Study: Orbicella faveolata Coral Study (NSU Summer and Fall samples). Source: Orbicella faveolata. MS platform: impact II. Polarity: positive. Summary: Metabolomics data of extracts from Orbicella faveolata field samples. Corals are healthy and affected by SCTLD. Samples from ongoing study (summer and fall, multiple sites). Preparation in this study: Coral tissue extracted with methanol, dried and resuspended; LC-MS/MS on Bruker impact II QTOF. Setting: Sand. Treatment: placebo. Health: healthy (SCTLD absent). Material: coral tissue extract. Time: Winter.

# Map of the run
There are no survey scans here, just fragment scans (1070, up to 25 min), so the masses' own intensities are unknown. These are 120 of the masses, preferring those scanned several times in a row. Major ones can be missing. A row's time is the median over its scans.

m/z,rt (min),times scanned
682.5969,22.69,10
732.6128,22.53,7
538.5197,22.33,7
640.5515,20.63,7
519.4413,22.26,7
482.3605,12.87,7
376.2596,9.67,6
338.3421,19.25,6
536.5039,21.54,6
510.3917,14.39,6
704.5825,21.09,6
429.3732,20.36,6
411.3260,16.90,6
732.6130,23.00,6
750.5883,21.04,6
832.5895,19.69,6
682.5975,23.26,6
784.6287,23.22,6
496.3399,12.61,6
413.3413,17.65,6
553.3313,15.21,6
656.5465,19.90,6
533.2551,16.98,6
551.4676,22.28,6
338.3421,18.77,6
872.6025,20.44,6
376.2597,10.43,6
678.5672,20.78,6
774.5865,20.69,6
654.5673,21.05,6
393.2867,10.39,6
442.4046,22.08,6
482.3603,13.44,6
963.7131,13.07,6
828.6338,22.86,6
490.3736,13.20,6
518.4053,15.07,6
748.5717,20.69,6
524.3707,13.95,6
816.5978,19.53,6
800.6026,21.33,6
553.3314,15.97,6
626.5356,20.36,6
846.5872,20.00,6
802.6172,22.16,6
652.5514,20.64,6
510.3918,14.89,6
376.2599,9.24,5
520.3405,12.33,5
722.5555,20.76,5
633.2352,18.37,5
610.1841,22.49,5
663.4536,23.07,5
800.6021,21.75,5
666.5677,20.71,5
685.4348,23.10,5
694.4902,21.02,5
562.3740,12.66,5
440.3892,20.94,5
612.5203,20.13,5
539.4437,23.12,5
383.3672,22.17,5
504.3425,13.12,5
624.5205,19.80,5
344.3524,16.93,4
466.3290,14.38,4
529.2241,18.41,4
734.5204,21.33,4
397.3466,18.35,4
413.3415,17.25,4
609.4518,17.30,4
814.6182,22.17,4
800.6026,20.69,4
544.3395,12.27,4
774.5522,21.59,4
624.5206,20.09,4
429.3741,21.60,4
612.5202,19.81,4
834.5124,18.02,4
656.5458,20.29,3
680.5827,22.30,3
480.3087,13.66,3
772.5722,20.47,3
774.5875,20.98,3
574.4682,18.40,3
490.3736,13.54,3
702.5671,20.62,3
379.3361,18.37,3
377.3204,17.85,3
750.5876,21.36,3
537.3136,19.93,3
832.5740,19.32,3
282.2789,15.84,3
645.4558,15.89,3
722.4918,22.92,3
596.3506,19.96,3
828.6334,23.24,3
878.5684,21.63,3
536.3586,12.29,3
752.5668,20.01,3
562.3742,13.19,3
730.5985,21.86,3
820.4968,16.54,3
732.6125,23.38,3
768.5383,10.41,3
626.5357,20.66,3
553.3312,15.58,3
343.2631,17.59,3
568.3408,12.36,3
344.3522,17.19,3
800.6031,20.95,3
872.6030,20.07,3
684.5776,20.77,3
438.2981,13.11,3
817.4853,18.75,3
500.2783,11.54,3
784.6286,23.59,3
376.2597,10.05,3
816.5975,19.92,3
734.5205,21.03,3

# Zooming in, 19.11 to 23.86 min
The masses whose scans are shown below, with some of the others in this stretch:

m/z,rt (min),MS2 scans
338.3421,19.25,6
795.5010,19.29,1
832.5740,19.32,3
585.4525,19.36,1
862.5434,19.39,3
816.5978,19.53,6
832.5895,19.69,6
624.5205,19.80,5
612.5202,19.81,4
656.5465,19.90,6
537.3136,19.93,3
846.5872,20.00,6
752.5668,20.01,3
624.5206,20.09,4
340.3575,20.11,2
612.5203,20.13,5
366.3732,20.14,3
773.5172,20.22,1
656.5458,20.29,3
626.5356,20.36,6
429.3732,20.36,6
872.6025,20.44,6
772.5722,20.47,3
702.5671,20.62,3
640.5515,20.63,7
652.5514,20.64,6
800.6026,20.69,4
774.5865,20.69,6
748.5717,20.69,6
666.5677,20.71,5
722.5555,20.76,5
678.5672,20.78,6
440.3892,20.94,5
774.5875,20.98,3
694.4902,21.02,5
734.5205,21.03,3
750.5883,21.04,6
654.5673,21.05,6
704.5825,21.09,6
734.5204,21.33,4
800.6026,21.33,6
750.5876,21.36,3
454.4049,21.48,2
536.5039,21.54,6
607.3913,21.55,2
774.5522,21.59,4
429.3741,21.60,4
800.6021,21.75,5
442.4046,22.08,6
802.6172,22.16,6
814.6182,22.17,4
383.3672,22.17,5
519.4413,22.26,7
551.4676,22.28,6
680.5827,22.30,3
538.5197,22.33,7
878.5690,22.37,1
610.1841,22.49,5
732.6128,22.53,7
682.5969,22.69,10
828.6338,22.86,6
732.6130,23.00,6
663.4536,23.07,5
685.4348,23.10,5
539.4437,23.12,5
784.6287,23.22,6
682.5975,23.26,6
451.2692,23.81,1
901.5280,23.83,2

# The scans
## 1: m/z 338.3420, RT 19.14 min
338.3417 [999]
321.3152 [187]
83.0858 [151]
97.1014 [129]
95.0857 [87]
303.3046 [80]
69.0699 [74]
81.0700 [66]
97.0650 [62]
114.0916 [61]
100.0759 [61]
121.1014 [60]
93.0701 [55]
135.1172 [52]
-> Ion C22H44NO+, likely [M+H]+ of C22H43NO; structure open. Class: Fatty Acyls.
Assigned peaks:
  338.3417 = precursor
  321.3152 = C22H41O+ (loss of NH3)
  303.3046 = C22H39+ (loss of H2O + NH3)
  135.1172 = C10H15+
  121.1014 = C9H13+
  114.0916 = C6H12NO+
  100.0759 = C5H10NO+
  97.1014 = C7H13+
  97.0650 = C6H9O+
  95.0857 = C7H11+
  93.0701 = C7H9+
  83.0858 = C6H11+
  81.0700 = C6H9+
  69.0699 = C5H9+

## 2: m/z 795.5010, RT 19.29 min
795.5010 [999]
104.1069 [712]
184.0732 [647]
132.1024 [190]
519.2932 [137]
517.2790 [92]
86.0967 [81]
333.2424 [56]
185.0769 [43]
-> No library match. No confident formula. Fragments with one fitting formula: 132.1024 C6H14NO2+, 104.1069 C5H14NO+, 86.0967 C5H12N+. Commonly read as 104.1069 (choline), though other structures fit.

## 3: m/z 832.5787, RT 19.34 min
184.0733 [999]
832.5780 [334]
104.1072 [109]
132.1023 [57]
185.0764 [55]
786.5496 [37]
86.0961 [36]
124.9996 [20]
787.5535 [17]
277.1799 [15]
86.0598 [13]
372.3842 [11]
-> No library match. No confident formula. Fragments with one fitting formula: 132.1023 C6H14NO2+, 104.1072 C5H14NO+.

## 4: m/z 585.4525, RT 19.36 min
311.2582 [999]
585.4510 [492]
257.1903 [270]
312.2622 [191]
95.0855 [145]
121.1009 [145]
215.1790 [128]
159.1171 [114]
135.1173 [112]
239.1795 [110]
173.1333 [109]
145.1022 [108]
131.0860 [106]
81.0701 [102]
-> Best ion formula, uncertain: C37H61O5+.
Assigned peaks:
  585.4510 = precursor
  311.2582 = C19H35O3+
  257.1903 = C18H25O+
  239.1795 = C18H23+
  215.1790 = C16H23+
  173.1333 = C13H17+
  159.1171 = C12H15+
  135.1173 = C10H15+
  131.0860 = C10H11+
  121.1009 = C9H13+
  95.0855 = C7H11+
  81.0701 = C6H9+

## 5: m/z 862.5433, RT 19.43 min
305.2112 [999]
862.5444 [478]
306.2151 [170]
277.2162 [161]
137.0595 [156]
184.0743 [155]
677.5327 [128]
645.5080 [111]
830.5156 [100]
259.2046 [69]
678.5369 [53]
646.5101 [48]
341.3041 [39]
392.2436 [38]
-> Best ion formula, uncertain: C44H81NO13P+.
Assigned peaks:
  862.5444 = precursor
  830.5156 = C43H77NO12P+ (loss of CH4O)
  677.5327 = C41H73O7+ (loss of C3H8NO6P)
  645.5080 = C40H69O6+
  305.2112 = C19H29O3+
  277.2162 = C18H29O2+
  259.2046 = C18H27O+
  137.0595 = C8H9O2+

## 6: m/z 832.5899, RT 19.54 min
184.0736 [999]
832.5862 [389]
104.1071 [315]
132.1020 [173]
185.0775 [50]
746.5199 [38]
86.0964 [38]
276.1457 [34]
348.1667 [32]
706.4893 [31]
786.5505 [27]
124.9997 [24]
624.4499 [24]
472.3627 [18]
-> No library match. No confident formula. Fragments with one fitting formula: 132.1020 C6H14NO2+, 104.1071 C5H14NO+. Commonly read as 104.1071 (choline), though other structures fit.

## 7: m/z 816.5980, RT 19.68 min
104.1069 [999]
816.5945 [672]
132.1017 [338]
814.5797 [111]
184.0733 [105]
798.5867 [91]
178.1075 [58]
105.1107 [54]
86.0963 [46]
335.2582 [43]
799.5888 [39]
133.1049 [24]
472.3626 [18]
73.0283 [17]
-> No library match. No confident formula. Fragments with one fitting formula: 132.1017 C6H14NO2+, 104.1069 C5H14NO+. Commonly read as 104.1069 (choline), though other structures fit.

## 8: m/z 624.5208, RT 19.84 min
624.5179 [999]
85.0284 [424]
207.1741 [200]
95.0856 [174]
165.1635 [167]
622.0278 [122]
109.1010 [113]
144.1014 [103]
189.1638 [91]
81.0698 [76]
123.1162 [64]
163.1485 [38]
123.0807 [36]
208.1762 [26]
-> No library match. Tentative formulas, best first: C37H70NO6+ 0.62. If C37H70NO6+: assigned ions: 207.1741 C14H23O+, 189.1638 C14H21+, 165.1635 C12H21+, 163.1485 C12H19+, 123.1162 C9H15+, 123.0807 C8H11O+, 109.1010 C8H13+, 95.0856 C7H11+, 85.0284 C4H5O2+, 81.0698 C6H9+.

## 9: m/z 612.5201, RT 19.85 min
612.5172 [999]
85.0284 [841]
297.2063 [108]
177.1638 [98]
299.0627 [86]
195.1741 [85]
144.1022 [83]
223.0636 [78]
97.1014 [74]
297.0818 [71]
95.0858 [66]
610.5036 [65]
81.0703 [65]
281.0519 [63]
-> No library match. Tentative formulas, best first: C36H70NO6+ 0.70. If C36H70NO6+: assigned ions: 297.2063 C17H29O4+, 195.1741 C13H23O+, 177.1638 C13H21+, 97.1014 C7H13+, 95.0858 C7H11+, 85.0284 C4H5O2+, 81.0703 C6H9+.

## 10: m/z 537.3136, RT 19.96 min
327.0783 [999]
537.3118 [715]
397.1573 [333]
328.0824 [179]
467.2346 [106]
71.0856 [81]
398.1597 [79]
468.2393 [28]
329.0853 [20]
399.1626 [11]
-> Ion C33H46O4P+, likely [M+H]+ of C33H45O4P; structure open.
Possible structures for C33H45O4P [M+H]+ (probability):
  tris[4-(2-methylbutan-2-yl)phenyl] phosphate, CCC(C)(C)c1ccc(OP(=O)(Oc2ccc(C(C)(C)CC)cc2)Oc2ccc(C(C)(C)CC)cc2)cc1 (0.42)
  tris[2-(2-methylbutan-2-yl)phenyl] phosphate, CCC(C)(C)c1ccccc1OP(=O)(Oc1ccccc1C(C)(C)CC)Oc1ccccc1C(C)(C)CC (0.10)
  not listed (0.48)
Assigned peaks:
  537.3118 = precursor
  467.2346 = C28H36O4P+ (loss of C5H10)
  397.1573 = C23H26O4P+ (loss of C10H20)
  327.0783 = C18H16O4P+
  71.0856 = C5H11+

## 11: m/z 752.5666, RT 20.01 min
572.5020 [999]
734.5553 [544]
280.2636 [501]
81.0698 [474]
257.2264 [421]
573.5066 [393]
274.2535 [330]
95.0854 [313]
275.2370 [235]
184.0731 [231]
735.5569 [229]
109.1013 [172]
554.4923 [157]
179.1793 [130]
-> Tentatively the lipid HexCer 37:4;O3 (C43H77NO9, [M+H]+).
Assigned peaks:
  734.5553 = C43H76NO8+ (loss of H2O)
  572.5020 = C37H66NO3+ (loss of C6H12O6)
  554.4923 = C37H64NO2+ (loss of C6H14O7)
  280.2636 = C18H34NO+
  275.2370 = C19H31O+
  274.2535 = C19H32N+
  257.2264 = C19H29+
  179.1793 = C13H23+
  109.1013 = C8H13+
  95.0854 = C7H11+
  81.0698 = C6H9+

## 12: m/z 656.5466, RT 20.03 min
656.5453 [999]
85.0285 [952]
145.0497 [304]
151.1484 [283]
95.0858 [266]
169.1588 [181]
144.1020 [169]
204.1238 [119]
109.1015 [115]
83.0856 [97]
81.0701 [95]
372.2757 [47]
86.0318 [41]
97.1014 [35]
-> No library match. No confident formula. Fragments with one fitting formula: 169.1588 C11H21O+, 151.1484 C11H19+, 145.0497 C6H9O4+, 144.1020 C7H14NO2+, 109.1015 C8H13+, 95.0858 C7H11+, 85.0285 C4H5O2+, 83.0856 C6H11+, 81.0701 C6H9+.

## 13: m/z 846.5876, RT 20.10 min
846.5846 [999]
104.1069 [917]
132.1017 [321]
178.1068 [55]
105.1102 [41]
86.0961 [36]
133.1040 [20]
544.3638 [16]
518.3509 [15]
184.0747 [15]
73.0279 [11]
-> Best ion formula, uncertain: C52H80NO8+.
Assigned peaks:
  846.5846 = precursor
  178.1068 = C7H16NO4+
  132.1017 = C6H14NO2+
  104.1069 = C5H14NO+

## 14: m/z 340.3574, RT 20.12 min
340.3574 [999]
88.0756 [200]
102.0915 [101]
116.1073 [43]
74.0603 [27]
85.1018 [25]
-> [M+H]+ of C22H45NO; a weak lead is Docosanamide, CCCCCCCCCCCCCCCCCCCCCC(N)=O or something close to it. Class: Fatty Acyls.
Assigned peaks:
  340.3574 = precursor
  116.1073 = C6H14NO+
  102.0915 = C5H12NO+
  88.0756 = C4H10NO+
  85.1018 = C6H13+
  74.0603 = C3H8NO+

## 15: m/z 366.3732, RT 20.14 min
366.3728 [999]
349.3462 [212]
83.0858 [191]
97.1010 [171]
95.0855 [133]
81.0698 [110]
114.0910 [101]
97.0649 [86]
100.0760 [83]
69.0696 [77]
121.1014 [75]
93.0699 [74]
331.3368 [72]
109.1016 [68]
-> Ion C24H48NO+, likely [M+H]+ of C24H47NO; structure open. Class: Fatty Acyls.
Assigned peaks:
  366.3728 = precursor
  349.3462 = C24H45O+ (loss of NH3)
  331.3368 = C24H43+ (loss of H2O + NH3)
  121.1014 = C9H13+
  114.0910 = C6H12NO+
  109.1016 = C8H13+
  100.0760 = C5H10NO+
  97.1010 = C7H13+
  97.0649 = C6H9O+
  95.0855 = C7H11+
  93.0699 = C7H9+
  83.0858 = C6H11+
  81.0698 = C6H9+
  69.0696 = C5H9+

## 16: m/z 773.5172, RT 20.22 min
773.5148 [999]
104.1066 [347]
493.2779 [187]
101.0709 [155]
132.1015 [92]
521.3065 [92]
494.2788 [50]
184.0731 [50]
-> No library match. No confident formula. Fragments with one fitting formula: 132.1015 C6H14NO2+, 104.1066 C5H14NO+, 101.0709 C4H9N2O+. Commonly read as 104.1066 (choline), though other structures fit.

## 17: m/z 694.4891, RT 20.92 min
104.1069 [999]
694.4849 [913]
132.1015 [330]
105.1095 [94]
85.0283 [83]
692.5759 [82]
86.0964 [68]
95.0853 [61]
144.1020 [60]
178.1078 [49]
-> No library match. Tentative formulas, best first: C39H68NO9+ 0.83. The first would be C39H67NO9 as [M+H]+. If C39H68NO9+: fragment formulas: 178.1078 C7H16NO4+, 144.1020 C7H14NO2+, 132.1015 C6H14NO2+, 104.1069 C5H14NO+, 95.0853 C7H11+, 86.0964 C5H12N+, 85.0283 C4H5O2+.

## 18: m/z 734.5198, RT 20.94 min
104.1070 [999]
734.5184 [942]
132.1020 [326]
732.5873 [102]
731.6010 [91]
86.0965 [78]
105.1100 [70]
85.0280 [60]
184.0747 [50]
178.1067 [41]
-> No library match. Tentative formulas, best first: C42H72NO9+ 0.83. The first would be C42H71NO9 as [M+H]+. If C42H72NO9+: fragment formulas: 184.0747 C12H10NO+, 178.1067 C7H16NO4+, 132.1020 C6H14NO2+, 104.1070 C5H14NO+, 86.0965 C5H12N+, 85.0280 C4H5O2+.

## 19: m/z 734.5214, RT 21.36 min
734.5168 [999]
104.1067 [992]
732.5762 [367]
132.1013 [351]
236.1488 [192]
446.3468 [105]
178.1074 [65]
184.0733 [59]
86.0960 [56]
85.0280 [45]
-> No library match. No confident formula. Fragments with one fitting formula: 104.1067 C5H14NO+, 86.0960 C5H12N+. Commonly read as 104.1067 (choline), though other structures fit.

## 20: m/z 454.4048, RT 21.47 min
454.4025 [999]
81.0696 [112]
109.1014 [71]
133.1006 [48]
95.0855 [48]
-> Best ion formula, uncertain: C31H52NO+.
Assigned peaks:
  454.4025 = precursor
  133.1006 = C10H13+
  109.1014 = C8H13+
  95.0855 = C7H11+
  81.0696 = C6H9+

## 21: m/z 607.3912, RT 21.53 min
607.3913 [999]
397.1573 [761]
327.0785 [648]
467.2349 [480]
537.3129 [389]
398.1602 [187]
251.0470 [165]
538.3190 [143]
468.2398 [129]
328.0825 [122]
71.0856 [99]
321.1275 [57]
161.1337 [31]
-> Ion C38H56O4P+, likely [M+H]+ of C38H55O4P; structure open. Class: Organic phosphoric acids and derivatives.
Possible structures for C38H55O4P [M+H]+ (probability):
  CCC(C)(C)c1ccc(OP(=O)(Oc2ccccc2)Oc2ccc(C(C)(C)CC)cc2C(C)(C)CC)c(C(C)(C)CC)c1 (in silico) (0.10)
  CCC(C)(C)c1ccc(OP(=O)(Oc2ccc(C(C)(C)CC)cc2)Oc2ccc(C(C)(C)CC)cc2C(C)(C)CC)cc1 (in silico) (0.06)
  not listed (0.84)
Assigned peaks:
  607.3913 = precursor
  537.3129 = C33H46O4P+ (loss of C5H10)
  467.2349 = C28H36O4P+ (loss of C10H20)
  397.1573 = C23H26O4P+
  327.0785 = C18H16O4P+
  321.1275 = C24H17O+
  251.0470 = C12H12O4P+
  71.0856 = C5H11+

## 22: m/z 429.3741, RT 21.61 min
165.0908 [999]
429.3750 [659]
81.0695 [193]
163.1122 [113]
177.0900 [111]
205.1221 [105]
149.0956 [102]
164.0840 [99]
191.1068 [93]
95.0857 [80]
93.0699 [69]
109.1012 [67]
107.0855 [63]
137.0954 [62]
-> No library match. Tentative formulas, best first: C29H49O2+ 0.27. Fragments with one fitting formula: 163.1122 C11H15O+, 149.0956 C10H13O+, 109.1012 C8H13+, 107.0855 C8H11+, 95.0857 C7H11+, 93.0699 C7H9+, 81.0695 C6H9+.

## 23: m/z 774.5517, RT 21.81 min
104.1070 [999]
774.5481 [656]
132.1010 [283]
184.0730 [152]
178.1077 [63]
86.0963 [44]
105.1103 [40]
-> Best ion formula, uncertain: C45H76NO9+.
Assigned peaks:
  774.5481 = precursor
  178.1077 = C7H16NO4+
  132.1010 = C6H14NO2+
  104.1070 = C5H14NO+
  86.0963 = C5H12N+

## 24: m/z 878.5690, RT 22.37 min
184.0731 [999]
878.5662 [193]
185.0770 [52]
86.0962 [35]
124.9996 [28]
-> Probably PC 44:12, C52H80NO8P, as [M+H]+.
Assigned peaks:
  878.5662 = precursor
  184.0731 = C5H15NO4P+

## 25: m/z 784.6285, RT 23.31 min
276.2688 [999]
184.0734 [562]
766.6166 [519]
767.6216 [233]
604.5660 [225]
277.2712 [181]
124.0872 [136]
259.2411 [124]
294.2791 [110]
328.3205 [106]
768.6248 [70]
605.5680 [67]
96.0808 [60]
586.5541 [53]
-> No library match. No confident formula. Precursor loses H2O to 766.6166, C6H12O6 to 604.5660. Fragments with one fitting formula: 124.0872 C6H10N3+, 96.0808 C6H10N+.

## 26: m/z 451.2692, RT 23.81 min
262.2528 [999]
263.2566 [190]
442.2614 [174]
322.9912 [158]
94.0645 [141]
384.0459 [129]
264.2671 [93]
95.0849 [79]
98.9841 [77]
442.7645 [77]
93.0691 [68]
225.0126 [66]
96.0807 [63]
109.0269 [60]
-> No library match. No confident formula. Fragments with one fitting formula: 96.0807 C6H10N+, 95.0849 C7H11+, 94.0645 C6H8N+.

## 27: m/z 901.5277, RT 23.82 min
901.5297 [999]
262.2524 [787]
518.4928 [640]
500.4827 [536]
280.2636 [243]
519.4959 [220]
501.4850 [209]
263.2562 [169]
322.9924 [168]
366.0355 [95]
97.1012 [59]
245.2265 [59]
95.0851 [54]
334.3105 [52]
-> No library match. No confident formula. Fragments with one fitting formula: 97.1012 C7H13+, 95.0851 C7H11+.

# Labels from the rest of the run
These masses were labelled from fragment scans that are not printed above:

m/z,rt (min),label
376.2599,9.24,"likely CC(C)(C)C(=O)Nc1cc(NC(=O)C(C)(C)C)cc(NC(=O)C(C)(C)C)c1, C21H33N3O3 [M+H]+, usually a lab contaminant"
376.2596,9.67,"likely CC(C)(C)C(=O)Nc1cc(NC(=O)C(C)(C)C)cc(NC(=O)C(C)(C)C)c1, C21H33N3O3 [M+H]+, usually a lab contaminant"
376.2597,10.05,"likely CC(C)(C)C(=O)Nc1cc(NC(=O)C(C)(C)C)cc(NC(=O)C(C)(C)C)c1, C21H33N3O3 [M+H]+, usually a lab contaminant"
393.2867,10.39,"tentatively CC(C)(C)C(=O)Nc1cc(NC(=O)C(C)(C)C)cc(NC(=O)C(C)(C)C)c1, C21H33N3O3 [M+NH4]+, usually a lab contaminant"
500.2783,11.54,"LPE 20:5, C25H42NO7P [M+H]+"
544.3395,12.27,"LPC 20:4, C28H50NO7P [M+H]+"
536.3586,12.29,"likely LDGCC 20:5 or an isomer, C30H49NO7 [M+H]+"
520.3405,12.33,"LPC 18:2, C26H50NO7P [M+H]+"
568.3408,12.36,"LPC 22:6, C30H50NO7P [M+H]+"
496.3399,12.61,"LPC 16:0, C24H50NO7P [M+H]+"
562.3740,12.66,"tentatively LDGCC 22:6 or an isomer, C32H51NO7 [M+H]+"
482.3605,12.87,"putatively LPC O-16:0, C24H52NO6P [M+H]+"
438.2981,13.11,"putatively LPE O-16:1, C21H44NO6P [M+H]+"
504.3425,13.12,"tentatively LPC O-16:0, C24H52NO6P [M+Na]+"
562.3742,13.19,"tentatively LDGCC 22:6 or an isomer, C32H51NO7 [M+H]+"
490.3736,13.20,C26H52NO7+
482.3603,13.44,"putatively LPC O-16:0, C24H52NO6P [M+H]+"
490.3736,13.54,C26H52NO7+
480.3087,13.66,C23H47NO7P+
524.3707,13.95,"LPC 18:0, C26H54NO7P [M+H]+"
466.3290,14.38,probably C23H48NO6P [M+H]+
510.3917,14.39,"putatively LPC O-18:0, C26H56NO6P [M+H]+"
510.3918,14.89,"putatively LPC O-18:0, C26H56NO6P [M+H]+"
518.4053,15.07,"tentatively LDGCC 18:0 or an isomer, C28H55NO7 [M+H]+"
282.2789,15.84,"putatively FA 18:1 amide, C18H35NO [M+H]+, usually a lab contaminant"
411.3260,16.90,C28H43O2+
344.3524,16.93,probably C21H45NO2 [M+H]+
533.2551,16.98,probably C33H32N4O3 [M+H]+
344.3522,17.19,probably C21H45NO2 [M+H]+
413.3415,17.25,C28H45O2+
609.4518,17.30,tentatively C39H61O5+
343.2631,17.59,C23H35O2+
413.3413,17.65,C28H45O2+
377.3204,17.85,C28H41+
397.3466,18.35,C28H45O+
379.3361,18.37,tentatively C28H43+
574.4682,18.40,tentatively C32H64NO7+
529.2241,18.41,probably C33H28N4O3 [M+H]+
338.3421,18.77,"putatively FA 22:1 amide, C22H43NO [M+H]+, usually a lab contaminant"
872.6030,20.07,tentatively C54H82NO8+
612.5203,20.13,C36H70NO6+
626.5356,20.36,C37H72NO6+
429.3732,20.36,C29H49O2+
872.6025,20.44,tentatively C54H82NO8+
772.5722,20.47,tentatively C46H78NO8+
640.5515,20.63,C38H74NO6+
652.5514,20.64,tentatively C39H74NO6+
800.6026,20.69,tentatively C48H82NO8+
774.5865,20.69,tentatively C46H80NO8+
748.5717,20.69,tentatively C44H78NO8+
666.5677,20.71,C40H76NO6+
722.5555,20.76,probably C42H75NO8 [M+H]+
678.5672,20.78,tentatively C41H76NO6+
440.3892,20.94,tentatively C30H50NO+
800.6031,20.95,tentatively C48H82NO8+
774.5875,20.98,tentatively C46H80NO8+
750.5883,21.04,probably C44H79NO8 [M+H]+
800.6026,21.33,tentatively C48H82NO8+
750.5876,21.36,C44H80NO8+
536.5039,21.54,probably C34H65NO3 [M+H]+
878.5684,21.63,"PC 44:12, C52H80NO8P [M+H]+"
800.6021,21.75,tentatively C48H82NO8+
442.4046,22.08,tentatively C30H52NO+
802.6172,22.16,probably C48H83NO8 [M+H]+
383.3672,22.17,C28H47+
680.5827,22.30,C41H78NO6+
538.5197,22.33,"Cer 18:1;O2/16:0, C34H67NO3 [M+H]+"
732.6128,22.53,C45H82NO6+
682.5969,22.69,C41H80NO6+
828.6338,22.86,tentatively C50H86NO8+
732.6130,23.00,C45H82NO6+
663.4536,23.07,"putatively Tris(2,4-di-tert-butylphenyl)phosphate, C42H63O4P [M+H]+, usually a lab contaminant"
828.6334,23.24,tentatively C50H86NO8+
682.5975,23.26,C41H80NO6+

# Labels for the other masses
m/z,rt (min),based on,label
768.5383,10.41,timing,"probably [2M+NH4]+ of the molecule that gives 393.2867 (C21H33N3O3), usually a lab contaminant"
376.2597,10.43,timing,"probably [M+H]+ of the molecule that gives 393.2867 (C21H33N3O3), usually a lab contaminant"
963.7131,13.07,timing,probably [2M+H]+ of the molecule that gives 504.3425 (tentatively LPC O-16:0)
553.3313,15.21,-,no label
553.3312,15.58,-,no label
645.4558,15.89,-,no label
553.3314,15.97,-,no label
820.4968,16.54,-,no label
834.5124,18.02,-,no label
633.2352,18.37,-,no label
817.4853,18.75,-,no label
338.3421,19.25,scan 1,probably C22H43NO [M+H]+
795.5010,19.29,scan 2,no label
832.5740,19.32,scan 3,no label
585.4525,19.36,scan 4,tentatively C37H61O5+
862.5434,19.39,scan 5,tentatively C44H81NO13P+
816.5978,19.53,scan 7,no label
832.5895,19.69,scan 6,no label
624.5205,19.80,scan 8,no label
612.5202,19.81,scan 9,no label
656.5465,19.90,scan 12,no label
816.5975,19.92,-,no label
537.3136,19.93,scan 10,probably C33H45O4P [M+H]+
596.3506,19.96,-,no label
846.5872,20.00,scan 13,tentatively C52H80NO8+
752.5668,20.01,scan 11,"tentatively HexCer 37:4;O3, C43H77NO9 [M+H]+"
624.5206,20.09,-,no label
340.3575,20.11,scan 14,"tentatively Docosanamide or an isomer, C22H45NO [M+H]+, usually a lab contaminant"
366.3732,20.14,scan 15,probably C24H47NO [M+H]+
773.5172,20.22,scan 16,no label
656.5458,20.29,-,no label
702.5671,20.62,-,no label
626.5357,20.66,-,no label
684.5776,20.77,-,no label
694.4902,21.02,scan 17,no label
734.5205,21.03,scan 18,no label
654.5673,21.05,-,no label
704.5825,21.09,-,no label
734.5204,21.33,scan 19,no label
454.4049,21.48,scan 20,tentatively C31H52NO+
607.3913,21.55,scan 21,probably C38H55O4P [M+H]+
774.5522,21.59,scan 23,tentatively C45H76NO9+
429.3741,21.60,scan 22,no label
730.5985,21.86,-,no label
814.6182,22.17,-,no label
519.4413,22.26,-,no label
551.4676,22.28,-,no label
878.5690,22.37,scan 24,"likely PC 44:12, C52H80NO8P [M+H]+"
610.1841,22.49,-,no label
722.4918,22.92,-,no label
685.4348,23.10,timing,"probably [M+Na]+ of the molecule that gives 663.4536 (putatively Tris(2,4-di-tert-butylphenyl)phosphate), usually a lab contaminant"
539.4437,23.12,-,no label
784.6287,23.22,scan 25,no label
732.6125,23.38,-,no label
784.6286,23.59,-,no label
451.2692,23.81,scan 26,no label
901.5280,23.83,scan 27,no label

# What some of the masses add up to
- At 10.39 min, 3 masses probably come from one molecule, tentatively CC(C)(C)C(=O)Nc1cc(NC(=O)C(C)(C)C)cc(NC(=O)C(C)(C)C)c1 (C21H33N3O3), usually a lab contaminant: 393.2867 [M+NH4]+, 376.2597 [M+H]+ and 768.5383 [2M+NH4]+.
- At 13.12 min, 2 masses probably come from one molecule, tentatively LPC O-16:0 (C24H52NO6P): 504.3425 [M+Na]+ and 963.7131 [2M+H]+.
- At 23.07 min, 2 masses probably come from one molecule, putatively Tris(2,4-di-tert-butylphenyl)phosphate (C42H63O4P), usually a lab contaminant: 663.4536 [M+H]+ and 685.4348 [M+Na]+.